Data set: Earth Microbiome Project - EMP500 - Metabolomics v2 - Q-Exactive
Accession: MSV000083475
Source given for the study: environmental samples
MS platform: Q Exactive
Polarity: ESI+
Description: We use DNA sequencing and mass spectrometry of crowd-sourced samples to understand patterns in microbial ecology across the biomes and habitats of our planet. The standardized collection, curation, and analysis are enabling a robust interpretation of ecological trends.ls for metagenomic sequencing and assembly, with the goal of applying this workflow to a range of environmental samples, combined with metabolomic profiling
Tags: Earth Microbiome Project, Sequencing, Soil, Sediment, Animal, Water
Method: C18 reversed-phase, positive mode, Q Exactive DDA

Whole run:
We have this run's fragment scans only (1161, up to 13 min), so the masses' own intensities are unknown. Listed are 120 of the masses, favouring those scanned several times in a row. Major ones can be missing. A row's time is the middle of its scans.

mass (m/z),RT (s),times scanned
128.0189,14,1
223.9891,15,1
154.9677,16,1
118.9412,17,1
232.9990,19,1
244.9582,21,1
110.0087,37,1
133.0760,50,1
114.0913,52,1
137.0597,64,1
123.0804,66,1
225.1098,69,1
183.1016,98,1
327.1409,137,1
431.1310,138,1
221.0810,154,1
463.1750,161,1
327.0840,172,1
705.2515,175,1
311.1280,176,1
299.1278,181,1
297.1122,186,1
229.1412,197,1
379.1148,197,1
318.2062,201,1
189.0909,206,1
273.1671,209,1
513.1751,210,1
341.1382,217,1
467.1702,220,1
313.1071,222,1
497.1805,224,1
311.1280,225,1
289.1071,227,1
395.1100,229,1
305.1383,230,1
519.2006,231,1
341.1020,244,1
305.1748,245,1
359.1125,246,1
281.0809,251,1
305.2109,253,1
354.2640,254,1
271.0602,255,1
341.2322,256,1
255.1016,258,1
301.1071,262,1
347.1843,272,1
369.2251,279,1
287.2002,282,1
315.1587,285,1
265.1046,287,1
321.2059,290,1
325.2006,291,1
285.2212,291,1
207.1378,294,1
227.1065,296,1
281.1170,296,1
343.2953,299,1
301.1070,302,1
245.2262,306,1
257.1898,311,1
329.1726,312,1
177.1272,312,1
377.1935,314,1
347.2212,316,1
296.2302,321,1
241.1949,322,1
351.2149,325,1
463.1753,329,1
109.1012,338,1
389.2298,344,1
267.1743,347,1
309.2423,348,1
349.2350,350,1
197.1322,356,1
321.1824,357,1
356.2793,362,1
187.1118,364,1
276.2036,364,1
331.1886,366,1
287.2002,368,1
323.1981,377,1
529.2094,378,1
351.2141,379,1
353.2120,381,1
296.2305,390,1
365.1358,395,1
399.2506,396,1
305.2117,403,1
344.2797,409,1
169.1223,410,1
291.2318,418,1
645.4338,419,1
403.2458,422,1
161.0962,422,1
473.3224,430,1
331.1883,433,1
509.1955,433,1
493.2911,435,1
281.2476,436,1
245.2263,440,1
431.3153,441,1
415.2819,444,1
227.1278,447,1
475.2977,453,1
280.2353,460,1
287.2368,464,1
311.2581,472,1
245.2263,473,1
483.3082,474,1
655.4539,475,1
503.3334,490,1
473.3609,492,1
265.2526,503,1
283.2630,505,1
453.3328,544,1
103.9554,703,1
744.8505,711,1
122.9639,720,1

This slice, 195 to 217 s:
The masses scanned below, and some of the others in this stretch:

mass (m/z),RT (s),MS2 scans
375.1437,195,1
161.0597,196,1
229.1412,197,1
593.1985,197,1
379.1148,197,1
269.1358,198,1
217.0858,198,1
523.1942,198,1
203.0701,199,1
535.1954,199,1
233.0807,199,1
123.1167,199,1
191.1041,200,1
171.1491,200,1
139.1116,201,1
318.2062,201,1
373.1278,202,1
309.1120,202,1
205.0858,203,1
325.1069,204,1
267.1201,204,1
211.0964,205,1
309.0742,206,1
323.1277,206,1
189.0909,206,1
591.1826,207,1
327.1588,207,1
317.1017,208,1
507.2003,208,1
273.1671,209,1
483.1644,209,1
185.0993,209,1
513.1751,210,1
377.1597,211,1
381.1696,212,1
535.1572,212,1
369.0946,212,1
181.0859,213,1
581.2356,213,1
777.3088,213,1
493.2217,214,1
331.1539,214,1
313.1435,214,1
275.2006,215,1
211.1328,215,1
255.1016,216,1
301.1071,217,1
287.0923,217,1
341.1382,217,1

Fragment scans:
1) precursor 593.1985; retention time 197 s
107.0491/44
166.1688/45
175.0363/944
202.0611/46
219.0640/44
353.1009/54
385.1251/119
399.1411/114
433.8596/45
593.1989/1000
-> C30H34NaO11+; most likely C30H34O11 as [M+Na]+. No structure assigned.
Peaks:
  107.0491 = C7H7O+
  175.0363 = C8H8NaO3+
  353.1009 = C20H17O6+
  385.1251 = C19H22NaO7+
  399.1411 = C20H24NaO7+ (C10H10O4 lost)
  593.1989 = C30H34NaO11+ precursor

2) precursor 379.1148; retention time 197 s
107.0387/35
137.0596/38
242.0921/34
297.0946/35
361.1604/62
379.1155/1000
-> Ion formula probably C20H20NaO6+.

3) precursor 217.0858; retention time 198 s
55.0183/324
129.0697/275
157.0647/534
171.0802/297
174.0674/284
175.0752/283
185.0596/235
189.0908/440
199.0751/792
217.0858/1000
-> Ion formula C13H13O3+; adduct and structure open.
Peaks:
  55.0183 = C3H3O+ (C10H10O2 lost)
  129.0697 = C10H9+ (C3H4O3 lost)
  157.0647 = C11H9O+ (C2H4O2 lost)
  171.0802 = C12H11O+ (CH2O2 lost)
  174.0674 = C11H10O2+•
  175.0752 = C11H11O2+ (C2H2O lost)
  185.0596 = C12H9O2+ (CH4O lost)
  189.0908 = C12H13O2+ (CO lost)
  199.0751 = C13H11O2+ (H2O lost)
  217.0858 = C13H13O3+ precursor

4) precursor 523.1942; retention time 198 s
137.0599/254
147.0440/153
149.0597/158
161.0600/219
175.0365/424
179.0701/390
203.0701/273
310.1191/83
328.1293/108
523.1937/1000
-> Ion formula C29H31O9+; adduct and structure open.
Peaks:
  137.0599 = C8H9O2+
  147.0440 = C9H7O2+
  149.0597 = C9H9O2+
  161.0600 = C10H9O2+
  179.0701 = C10H11O3+
  203.0701 = C12H11O3+
  310.1191 = C19H18O4+•
  523.1937 = C29H31O9+ precursor

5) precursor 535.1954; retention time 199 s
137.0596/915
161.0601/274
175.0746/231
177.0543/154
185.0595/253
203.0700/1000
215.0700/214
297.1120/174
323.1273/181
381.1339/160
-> Ion formula probably C30H31O9+.
Ranked candidates for C30H30O9 [M+H]+:
  COc1cc(C2Oc3c(OC)cc(C4Oc5c(OC)cc(C=CC=O)cc5C4CO)cc3C2CO)ccc1O (0.20)
  not listed (0.80)
Peaks:
  137.0596 = C8H9O2+
  161.0601 = C10H9O2+
  175.0746 = C11H11O2+
  177.0543 = C10H9O3+
  185.0595 = C12H9O2+
  203.0700 = C12H11O3+
  215.0700 = C13H11O3+
  297.1120 = C18H17O4+
  323.1273 = C20H19O4+
  381.1339 = C22H21O6+ (C8H10O3 lost)

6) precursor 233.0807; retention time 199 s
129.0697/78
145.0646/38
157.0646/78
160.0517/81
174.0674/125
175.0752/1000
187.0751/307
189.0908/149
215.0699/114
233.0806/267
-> C13H13O4+; most likely C13H12O4 as [M+H]+. No structure assigned.
Peaks:
  129.0697 = C10H9+ (C3H4O4 lost)
  157.0646 = C11H9O+ (C2H4O3 lost)
  174.0674 = C11H10O2+•
  175.0752 = C11H11O2+ (C2H2O2 lost)
  187.0751 = C12H11O2+ (CH2O2 lost)
  189.0908 = C12H13O2+ (CO2 lost)
  215.0699 = C13H11O3+ (H2O lost)
  233.0806 = C13H13O4+ precursor

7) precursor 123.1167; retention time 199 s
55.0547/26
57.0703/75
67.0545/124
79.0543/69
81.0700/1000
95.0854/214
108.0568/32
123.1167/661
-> Ion formula C9H15+; adduct and structure open.
Peaks:
  57.0703 = C4H9+ (C5H6 lost)
  67.0545 = C5H7+ (C4H8 lost)
  79.0543 = C6H7+ (C3H8 lost)
  81.0700 = C6H9+ (C3H6 lost)
  95.0854 = C7H11+ (C2H4 lost)
  123.1167 = C9H15+ precursor

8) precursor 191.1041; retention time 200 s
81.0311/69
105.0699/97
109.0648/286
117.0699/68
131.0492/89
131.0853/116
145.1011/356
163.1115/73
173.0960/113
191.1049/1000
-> C10H16NaO2+; most likely C10H16O2 as [M+Na]+. No structure assigned. Another ion of the same compound would help confirm this.
Peaks:
  81.0311 = C3H6NaO+ (C7H10O lost)
  105.0699 = C8H9+
  109.0648 = C7H9O+ (C3H7NaO lost)
  117.0699 = C9H9+
  131.0853 = C10H11+
  191.1049 = C10H16NaO2+ precursor

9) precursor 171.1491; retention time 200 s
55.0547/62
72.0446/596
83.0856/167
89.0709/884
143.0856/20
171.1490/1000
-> C9H19N2O+; most likely C9H18N2O as [M+H]+. No structure assigned.
Ranked candidates for C9H18N2O [M+H]+:
  3-Cyclohexyl-1,1-dimethylurea, CN(C)C(=O)NC1CCCCC1 (0.24)
  not listed (0.76)
Peaks:
  55.0547 = C4H7+ (C5H12N2O lost)
  72.0446 = C3H6NO+ (C6H13N lost)
  83.0856 = C6H11+ (C3H8N2O lost)
  89.0709 = C3H9N2O+ (C6H10 lost)
  171.1490 = C9H19N2O+ precursor

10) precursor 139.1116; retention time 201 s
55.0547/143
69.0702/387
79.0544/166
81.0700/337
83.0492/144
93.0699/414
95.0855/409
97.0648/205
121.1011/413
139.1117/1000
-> Ion formula C9H15O+; adduct and structure open.
Peaks:
  55.0547 = C4H7+ (C5H8O lost)
  69.0702 = C5H9+ (C4H6O lost)
  79.0544 = C6H7+ (C3H8O lost)
  81.0700 = C6H9+ (C3H6O lost)
  83.0492 = C5H7O+ (C4H8 lost)
  93.0699 = C7H9+ (C2H6O lost)
  95.0855 = C7H11+ (C2H4O lost)
  97.0648 = C6H9O+ (C3H6 lost)
  139.1117 = C9H15O+ precursor

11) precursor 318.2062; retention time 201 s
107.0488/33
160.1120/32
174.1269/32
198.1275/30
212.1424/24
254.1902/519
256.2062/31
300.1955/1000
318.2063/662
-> Ion formula C19H28NO3+; adduct and structure open.
Peaks:
  254.1902 = C18H24N+ (CH2O2 + H2O lost)
  300.1955 = C19H26NO2+ (H2O lost)
  318.2063 = C19H28NO3+ precursor

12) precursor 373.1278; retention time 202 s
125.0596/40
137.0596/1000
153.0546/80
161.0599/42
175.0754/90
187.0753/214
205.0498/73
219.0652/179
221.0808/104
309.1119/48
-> Ion formula C20H21O7+; adduct and structure open.
Peaks:
  125.0596 = C7H9O2+
  137.0596 = C8H9O2+
  153.0546 = C8H9O3+
  161.0599 = C10H9O2+
  175.0754 = C11H11O2+ (C9H10O5 lost)
  187.0753 = C12H11O2+ (C8H10O5 lost)
  205.0498 = C11H9O4+ (C9H12O3 lost)
  219.0652 = C12H11O4+ (C8H10O3 lost)
  221.0808 = C12H13O4+ (C8H8O3 lost)
  309.1119 = C19H17O4+ (CH2O2 + H2O lost)

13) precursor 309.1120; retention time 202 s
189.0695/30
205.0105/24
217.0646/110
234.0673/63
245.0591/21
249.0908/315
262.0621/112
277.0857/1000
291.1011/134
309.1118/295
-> C19H17O4+; most likely C19H16O4 as [M+H]+. No structure assigned.
Peaks:
  217.0646 = C16H9O+ (C3H8O3 lost)
  249.0908 = C17H13O2+ (C2H4O2 lost)
  262.0621 = C17H10O3+•
  277.0857 = C18H13O3+ (CH4O lost)
  291.1011 = C19H15O3+ (H2O lost)
  309.1118 = C19H17O4+ precursor

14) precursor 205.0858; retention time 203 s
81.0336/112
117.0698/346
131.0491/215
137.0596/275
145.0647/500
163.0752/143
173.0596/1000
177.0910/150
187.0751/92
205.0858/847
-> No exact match. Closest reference: Sinapyl alcohol, COc1cc(C=CCO)cc(OC)c1O ([M+H-H2O]+ 193.0859), shifted by +12.0000 (+C). That gives C12H13O3+. The formula is firmer than the structure.
Peaks:
  117.0698 = C9H9+ (C3H4O3 lost)
  131.0491 = C9H7O+ (C3H6O2 lost)
  137.0596 = C8H9O2+ (C4H4O lost)
  145.0647 = C10H9O+ (C2H4O2 lost)
  173.0596 = C11H9O2+ (CH4O lost)
  177.0910 = C11H13O2+ (CO lost)
  205.0858 = C12H13O3+ precursor

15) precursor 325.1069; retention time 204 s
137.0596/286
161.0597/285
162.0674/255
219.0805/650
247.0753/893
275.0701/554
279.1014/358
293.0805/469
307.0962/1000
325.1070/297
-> Ion formula C19H17O5+; adduct and structure open.
Peaks:
  137.0596 = C8H9O2+ (C11H8O3 lost)
  161.0597 = C10H9O2+ (C9H8O3 lost)
  162.0674 = C10H10O2+•
  219.0805 = C16H11O+ (C3H6O4 lost)
  247.0753 = C17H11O2+ (C2H6O3 lost)
  275.0701 = C18H11O3+
  279.1014 = C18H15O3+ (CH2O2 lost)
  293.0805 = C18H13O4+ (CH4O lost)
  307.0962 = C19H15O4+ (H2O lost)
  325.1070 = C19H17O5+ precursor

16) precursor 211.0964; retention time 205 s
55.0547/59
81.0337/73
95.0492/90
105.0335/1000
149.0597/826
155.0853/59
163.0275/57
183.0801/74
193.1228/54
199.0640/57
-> C11H15O4+; most likely C11H14O4 as [M+H]+. No structure assigned.
Ranked candidates for C11H14O4 [M+H]+:
  2-(2-Hydroxyethoxy)ethyl benzoate, O=C(OCCOCCO)c1ccccc1 (0.37)
  not listed (0.63)
Peaks:
  55.0547 = C4H7+ (C7H8O4 lost)
  81.0337 = C5H5O+ (C6H10O3 lost)
  95.0492 = C6H7O+ (C5H8O3 lost)
  105.0335 = C7H5O+ (C4H10O3 lost)
  149.0597 = C9H9O2+ (C2H6O2 lost)

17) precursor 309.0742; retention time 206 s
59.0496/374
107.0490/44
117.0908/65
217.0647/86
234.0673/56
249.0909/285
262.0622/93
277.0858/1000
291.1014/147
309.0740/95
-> Small ions: 117.0908 C6H13O2+, 59.0496 C3H7O+. Formula: undetermined. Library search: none.

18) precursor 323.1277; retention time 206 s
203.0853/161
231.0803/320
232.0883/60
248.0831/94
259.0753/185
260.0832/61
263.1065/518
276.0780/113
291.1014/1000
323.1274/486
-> Ion formula C20H19O4+; adduct and structure open.
Peaks:
  203.0853 = C16H11+ (C4H8O4 lost)
  231.0803 = C17H11O+ (C3H8O3 lost)
  259.0753 = C18H11O2+
  263.1065 = C18H15O2+ (C2H4O2 lost)
  276.0780 = C18H12O3+•
  291.1014 = C19H15O3+ (CH4O lost)
  323.1274 = C20H19O4+ precursor

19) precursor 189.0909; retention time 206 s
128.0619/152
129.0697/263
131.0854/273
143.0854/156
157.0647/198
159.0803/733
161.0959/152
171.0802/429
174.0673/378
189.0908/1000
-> Ion formula C12H13O2+; adduct and structure open.
Peaks:
  128.0619 = C10H8+•
  129.0697 = C10H9+ (C2H4O2 lost)
  131.0854 = C10H11+ (C2H2O2 lost)
  143.0854 = C11H11+ (CH2O2 lost)
  157.0647 = C11H9O+ (CH4O lost)
  159.0803 = C11H11O+ (CH2O lost)
  161.0959 = C11H13O+ (CO lost)
  171.0802 = C12H11O+ (H2O lost)
  174.0673 = C11H10O2+•
  189.0908 = C12H13O2+ precursor

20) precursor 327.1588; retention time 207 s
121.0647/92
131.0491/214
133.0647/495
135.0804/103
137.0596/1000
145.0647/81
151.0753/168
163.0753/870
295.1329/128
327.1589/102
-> Ion formula C20H23O4+; adduct and structure open.
Peaks:
  121.0647 = C8H9O+
  131.0491 = C9H7O+ (C11H16O3 lost)
  133.0647 = C9H9O+ (C11H14O3 lost)
  135.0804 = C9H11O+ (C11H12O3 lost)
  137.0596 = C8H9O2+ (C12H14O2 lost)
  145.0647 = C10H9O+ (C10H14O3 lost)
  151.0753 = C9H11O2+ (C11H12O2 lost)
  163.0753 = C10H11O2+ (C10H12O2 lost)
  295.1329 = C19H19O3+ (CH4O lost)
  327.1589 = C20H23O4+ precursor

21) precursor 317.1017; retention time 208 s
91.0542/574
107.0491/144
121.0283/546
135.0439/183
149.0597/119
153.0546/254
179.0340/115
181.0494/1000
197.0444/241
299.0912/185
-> C17H17O6+; most likely C17H16O6 as [M+H]+. No structure assigned.
Ranked candidates for C17H16O6 [M+H]+:
  6-Methyl-7-O-methylaromadendrin, COc1cc2c(c(O)c1C)C(=O)C(O)C(c1ccc(O)cc1)O2 (0.09)
  COc1c(C)c(O)cc2c1OC(c1ccccc1O)C(O)C2=O (0.06)
  COc1cc2c(c(O)c1C)C(=O)C(O)C(c1ccccc1O)O2 (0.05)
  2,3,5,7-tetrahydroxy-6,8-dimethyl-2-phenyl-3H-chromen-4-one, Cc1c(O)c(C)c2c(c1O)C(=O)C(O)C(O)(c1ccccc1)O2 (0.04)
  not listed (0.76)
Peaks:
  91.0542 = C7H7+
  107.0491 = C7H7O+
  121.0283 = C7H5O2+ (C10H12O4 lost)
  135.0439 = C8H7O2+ (C9H10O4 lost)
  149.0597 = C9H9O2+ (C8H8O4 lost)
  153.0546 = C8H9O3+ (C9H8O3 lost)
  179.0340 = C9H7O4+ (C8H10O2 lost)
  181.0494 = C9H9O4+ (C8H8O2 lost)
  197.0444 = C9H9O5+ (C8H8O lost)
  299.0912 = C17H15O5+ (H2O lost)

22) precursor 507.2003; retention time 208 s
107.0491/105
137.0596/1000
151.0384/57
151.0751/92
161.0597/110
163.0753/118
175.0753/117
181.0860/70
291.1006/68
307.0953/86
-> Small ions: 151.0384 C8H7O3+, 137.0596 C8H9O2+, 107.0491 C7H7O+. Formula: undetermined. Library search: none. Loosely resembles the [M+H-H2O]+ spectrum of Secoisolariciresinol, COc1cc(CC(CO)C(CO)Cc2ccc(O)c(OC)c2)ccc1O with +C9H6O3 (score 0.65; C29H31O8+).

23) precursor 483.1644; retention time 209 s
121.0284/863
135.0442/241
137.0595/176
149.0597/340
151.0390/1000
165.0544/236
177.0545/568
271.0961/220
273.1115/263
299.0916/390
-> Formula candidates: C26H27O9+ 0.84. Under C26H27O9+: fragment formulas: 299.0916 C17H15O5+, 273.1115 C16H17O4+, 271.0961 C16H15O4+, 177.0545 C10H9O3+, 165.0544 C9H9O3+, 151.0390 C8H7O3+, 149.0597 C9H9O2+, 137.0595 C8H9O2+, 135.0442 C8H7O2+, 121.0284 C7H5O2+. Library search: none.

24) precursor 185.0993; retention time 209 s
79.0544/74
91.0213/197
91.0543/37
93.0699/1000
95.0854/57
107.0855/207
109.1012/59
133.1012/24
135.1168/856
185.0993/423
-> Ion formula C10H17OS+; adduct and structure open.
Peaks:
  79.0544 = C6H7+ (C4H10OS lost)
  91.0213 = C3H7OS+ (C7H10 lost)
  93.0699 = C7H9+ (C3H8OS lost)
  95.0854 = C7H11+ (C3H6OS lost)
  107.0855 = C8H11+ (C2H6OS lost)
  109.1012 = C8H13+ (C2H4OS lost)
  135.1168 = C10H15+ (H2OS lost)
  185.0993 = C10H17OS+ precursor

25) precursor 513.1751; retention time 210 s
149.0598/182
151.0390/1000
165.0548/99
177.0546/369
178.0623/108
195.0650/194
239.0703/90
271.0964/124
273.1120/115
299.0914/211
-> Ion formula probably C27H29O10+.
Peaks:
  149.0598 = C9H9O2+
  151.0390 = C8H7O3+
  165.0548 = C9H9O3+
  177.0546 = C10H9O3+
  178.0623 = C10H10O3+•
  195.0650 = C10H11O4+
  239.0703 = C15H11O3+
  271.0964 = C16H15O4+
  273.1120 = C16H17O4+
  299.0914 = C17H15O5+

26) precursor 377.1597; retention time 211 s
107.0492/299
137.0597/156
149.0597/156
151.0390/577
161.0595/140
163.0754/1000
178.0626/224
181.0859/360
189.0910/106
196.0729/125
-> Ion formula C20H25O7+; adduct and structure open.
Peaks:
  107.0492 = C7H7O+
  137.0597 = C8H9O2+
  149.0597 = C9H9O2+
  151.0390 = C8H7O3+
  161.0595 = C10H9O2+
  163.0754 = C10H11O2+
  178.0626 = C10H10O3+•
  181.0859 = C10H13O3+ (C10H12O4 lost)
  189.0910 = C12H13O2+ (C8H12O5 lost)
  196.0729 = C10H12O4+•

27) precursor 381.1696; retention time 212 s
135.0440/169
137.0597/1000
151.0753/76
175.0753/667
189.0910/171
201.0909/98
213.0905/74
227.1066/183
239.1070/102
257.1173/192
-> Ion formula C23H25O5+; adduct and structure open.
Peaks:
  135.0440 = C8H7O2+
  137.0597 = C8H9O2+
  151.0753 = C9H11O2+
  175.0753 = C11H11O2+
  189.0910 = C12H13O2+ (C11H12O3 lost)
  201.0909 = C13H13O2+ (C10H12O3 lost)
  213.0905 = C14H13O2+ (C9H12O3 lost)
  227.1066 = C15H15O2+ (C8H10O3 lost)
  239.1070 = C16H15O2+ (C7H10O3 lost)
  257.1173 = C16H17O3+ (C7H8O2 lost)

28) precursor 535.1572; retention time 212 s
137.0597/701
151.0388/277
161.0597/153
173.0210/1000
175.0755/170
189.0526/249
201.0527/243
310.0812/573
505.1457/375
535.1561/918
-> Ion formula probably C27H28NaO10+. Another ion of the same compound would help confirm this.
Peaks:
  137.0597 = C8H9O2+
  151.0388 = C8H7O3+
  161.0597 = C10H9O2+
  173.0210 = C8H6NaO3+
  175.0755 = C11H11O2+
  189.0526 = C9H10NaO3+
  201.0527 = C10H10NaO3+
  310.0812 = C16H15NaO5+•
  505.1457 = C26H26NaO9+ (CH2O lost)
  535.1561 = C27H28NaO10+ precursor

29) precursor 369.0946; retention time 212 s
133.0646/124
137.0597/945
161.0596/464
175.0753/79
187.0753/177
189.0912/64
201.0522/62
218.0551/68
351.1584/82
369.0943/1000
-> C18H18NaO7+; most likely C18H18O7 as [M+Na]+. No structure assigned. Another ion of the same compound would help confirm this.
Peaks:
  133.0646 = C9H9O+
  137.0597 = C8H9O2+
  161.0596 = C10H9O2+
  175.0753 = C11H11O2+ (C7H7NaO5 lost)
  187.0753 = C12H11O2+ (C6H7NaO5 lost)
  189.0912 = C12H13O2+ (C6H5NaO5 lost)
  201.0522 = C10H10NaO3+ (C8H8O4 lost)
  369.0943 = C18H18NaO7+ precursor

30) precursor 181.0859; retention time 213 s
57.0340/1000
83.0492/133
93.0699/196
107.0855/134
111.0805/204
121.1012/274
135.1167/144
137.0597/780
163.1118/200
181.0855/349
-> Ion formula C10H13O3+; adduct and structure open.
Peaks:
  57.0340 = C3H5O+ (C7H8O2 lost)
  83.0492 = C5H7O+ (C5H6O2 lost)
  93.0699 = C7H9+ (C3H4O3 lost)
  107.0855 = C8H11+ (C2H2O3 lost)
  111.0805 = C7H11O+ (C3H2O2 lost)
  137.0597 = C8H9O2+ (C2H4O lost)
  181.0855 = C10H13O3+ precursor

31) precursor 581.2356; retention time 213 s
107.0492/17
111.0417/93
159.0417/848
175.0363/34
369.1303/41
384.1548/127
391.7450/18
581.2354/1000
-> [M+Na]+ of C30H38O10; best candidate, uncertain: COc1cc(CC(CO)C(CO)Cc2ccc(OC(CO)C(O)c3ccc(O)c(OC)c3)c(OC)c2)ccc1O.
Ranked candidates for C30H38O10 [M+Na]+:
  COc1cc(CC(CO)C(CO)Cc2ccc(OC(CO)C(O)c3ccc(O)c(OC)c3)c(OC)c2)ccc1O (0.51)
  not listed (0.49)
Peaks:
  111.0417 = C4H8NaO2+
  159.0417 = C8H8NaO2+
  369.1303 = C19H22NaO6+
  384.1548 = C20H25NaO6+•
  581.2354 = C30H38NaO10+ precursor

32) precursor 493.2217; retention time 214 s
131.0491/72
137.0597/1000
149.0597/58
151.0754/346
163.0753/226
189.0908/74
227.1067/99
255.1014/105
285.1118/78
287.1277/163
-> Ion formula probably C29H33O7+.
Peaks:
  131.0491 = C9H7O+
  137.0597 = C8H9O2+
  149.0597 = C9H9O2+
  151.0754 = C9H11O2+
  163.0753 = C10H11O2+
  189.0908 = C12H13O2+
  227.1067 = C15H15O2+
  255.1014 = C16H15O3+
  285.1118 = C17H17O4+
  287.1277 = C17H19O4+

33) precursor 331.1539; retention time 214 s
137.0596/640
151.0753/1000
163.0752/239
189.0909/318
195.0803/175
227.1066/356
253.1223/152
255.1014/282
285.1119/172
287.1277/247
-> Ion formula C19H23O5+; adduct and structure open.
Peaks:
  137.0596 = C8H9O2+ (C11H14O3 lost)
  151.0753 = C9H11O2+ (C10H12O3 lost)
  163.0752 = C10H11O2+ (C9H12O3 lost)
  189.0909 = C12H13O2+ (C7H10O3 lost)
  195.0803 = C14H11O+ (C5H12O4 lost)
  227.1066 = C15H15O2+ (C4H8O3 lost)
  253.1223 = C17H17O2+ (C2H6O3 lost)
  255.1014 = C16H15O3+ (C3H8O2 lost)
  285.1119 = C17H17O4+ (C2H6O lost)
  287.1277 = C17H19O4+ (C2H4O lost)

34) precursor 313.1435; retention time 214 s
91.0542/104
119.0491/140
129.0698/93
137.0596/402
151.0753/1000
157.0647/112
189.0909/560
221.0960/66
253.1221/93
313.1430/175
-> Level 3: related to the [M+H-H2O]+ ion of 1-(4-hydroxy-3-methoxyphenyl)-6-methoxy-2,3-dimethyl-3,4-dihydro-1H-naphthalene-2,7-diol, COc1cc(C2c3cc(O)c(OC)cc3CC(C)C2(C)O)ccc1O, with -CH2 (-14.0157 Da). Ion formula C19H21O4+. Treat the relationship as a lead only.
Peaks:
  91.0542 = C7H7+
  119.0491 = C8H7O+ (C11H14O3 lost)
  129.0698 = C10H9+ (C9H12O4 lost)
  137.0596 = C8H9O2+ (C11H12O2 lost)
  151.0753 = C9H11O2+ (C10H10O2 lost)
  157.0647 = C11H9O+ (C8H12O3 lost)
  189.0909 = C12H13O2+ (C7H8O2 lost)
  313.1430 = C19H21O4+ precursor

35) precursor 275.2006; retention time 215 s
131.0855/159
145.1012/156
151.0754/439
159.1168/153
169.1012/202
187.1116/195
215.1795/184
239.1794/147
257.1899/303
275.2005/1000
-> Ion formula C18H27O2+; adduct and structure open.
Peaks:
  131.0855 = C10H11+ (C8H16O2 lost)
  145.1012 = C11H13+ (C7H14O2 lost)
  151.0754 = C9H11O2+ (C9H16 lost)
  159.1168 = C12H15+ (C6H12O2 lost)
  187.1116 = C13H15O+ (C5H12O lost)
  215.1795 = C16H23+ (C2H4O2 lost)
  239.1794 = C18H23+ (2 H2O lost)
  257.1899 = C18H25O+ (H2O lost)
  275.2005 = C18H27O2+ precursor

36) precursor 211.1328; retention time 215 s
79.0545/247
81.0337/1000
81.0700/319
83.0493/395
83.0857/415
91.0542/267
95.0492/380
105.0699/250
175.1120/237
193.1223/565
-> Ion formula C12H19O3+; adduct and structure open.
Peaks:
  79.0545 = C6H7+ (C6H12O3 lost)
  81.0337 = C5H5O+ (C7H14O2 lost)
  81.0700 = C6H9+ (C6H10O3 lost)
  83.0493 = C5H7O+ (C7H12O2 lost)
  83.0857 = C6H11+ (C6H8O3 lost)
  91.0542 = C7H7+ (C5H12O3 lost)
  95.0492 = C6H7O+ (C6H12O2 lost)
  105.0699 = C8H9+ (C4H10O3 lost)
  175.1120 = C12H15O+ (2 H2O lost)
  193.1223 = C12H17O2+ (H2O lost)

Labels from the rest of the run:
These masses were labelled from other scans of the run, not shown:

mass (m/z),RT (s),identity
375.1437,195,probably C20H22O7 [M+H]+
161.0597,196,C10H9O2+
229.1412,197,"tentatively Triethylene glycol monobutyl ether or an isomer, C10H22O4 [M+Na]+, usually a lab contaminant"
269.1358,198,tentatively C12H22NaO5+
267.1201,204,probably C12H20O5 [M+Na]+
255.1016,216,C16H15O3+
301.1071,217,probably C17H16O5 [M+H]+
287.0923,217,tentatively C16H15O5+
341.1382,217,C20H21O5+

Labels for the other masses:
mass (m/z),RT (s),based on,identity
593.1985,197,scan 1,probably C30H34O11 [M+Na]+
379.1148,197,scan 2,tentatively C20H20NaO6+
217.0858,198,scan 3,C13H13O3+
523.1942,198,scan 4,C29H31O9+
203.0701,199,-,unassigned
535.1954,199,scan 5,tentatively C30H31O9+
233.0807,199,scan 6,probably C13H12O4 [M+H]+
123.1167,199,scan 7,C9H15+
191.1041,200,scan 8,probably C10H16O2 [M+Na]+
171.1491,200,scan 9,probably C9H18N2O [M+H]+
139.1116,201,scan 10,C9H15O+
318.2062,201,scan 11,C19H28NO3+
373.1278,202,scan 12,C20H21O7+
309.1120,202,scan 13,probably C19H16O4 [M+H]+
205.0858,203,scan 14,C12H13O3+
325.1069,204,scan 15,C19H17O5+
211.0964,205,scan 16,probably C11H14O4 [M+H]+
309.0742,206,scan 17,unassigned
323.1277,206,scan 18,C20H19O4+
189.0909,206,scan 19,C12H13O2+
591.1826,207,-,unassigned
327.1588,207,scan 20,C20H23O4+
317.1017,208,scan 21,probably C17H16O6 [M+H]+
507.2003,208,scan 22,unassigned
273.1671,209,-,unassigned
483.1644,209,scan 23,unassigned
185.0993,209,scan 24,C10H17OS+
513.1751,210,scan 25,tentatively C27H29O10+
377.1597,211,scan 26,C20H25O7+
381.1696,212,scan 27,C23H25O5+
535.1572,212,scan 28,tentatively C27H28NaO10+
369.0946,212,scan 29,probably C18H18O7 [M+Na]+
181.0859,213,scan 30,C10H13O3+
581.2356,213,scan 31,"tentatively COc1cc(CC(CO)C(CO)Cc2ccc(OC(CO)C(O)c3ccc(O)c(OC)c3)c(OC)c2)ccc1O, C30H38O10 [M+Na]+"
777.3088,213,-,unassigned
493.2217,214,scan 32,tentatively C29H33O7+
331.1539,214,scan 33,C19H23O5+
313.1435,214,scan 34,C19H21O4+
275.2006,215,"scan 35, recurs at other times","C18H27O2+ (perhaps background, or a peak's tail)"
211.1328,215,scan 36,C12H19O3+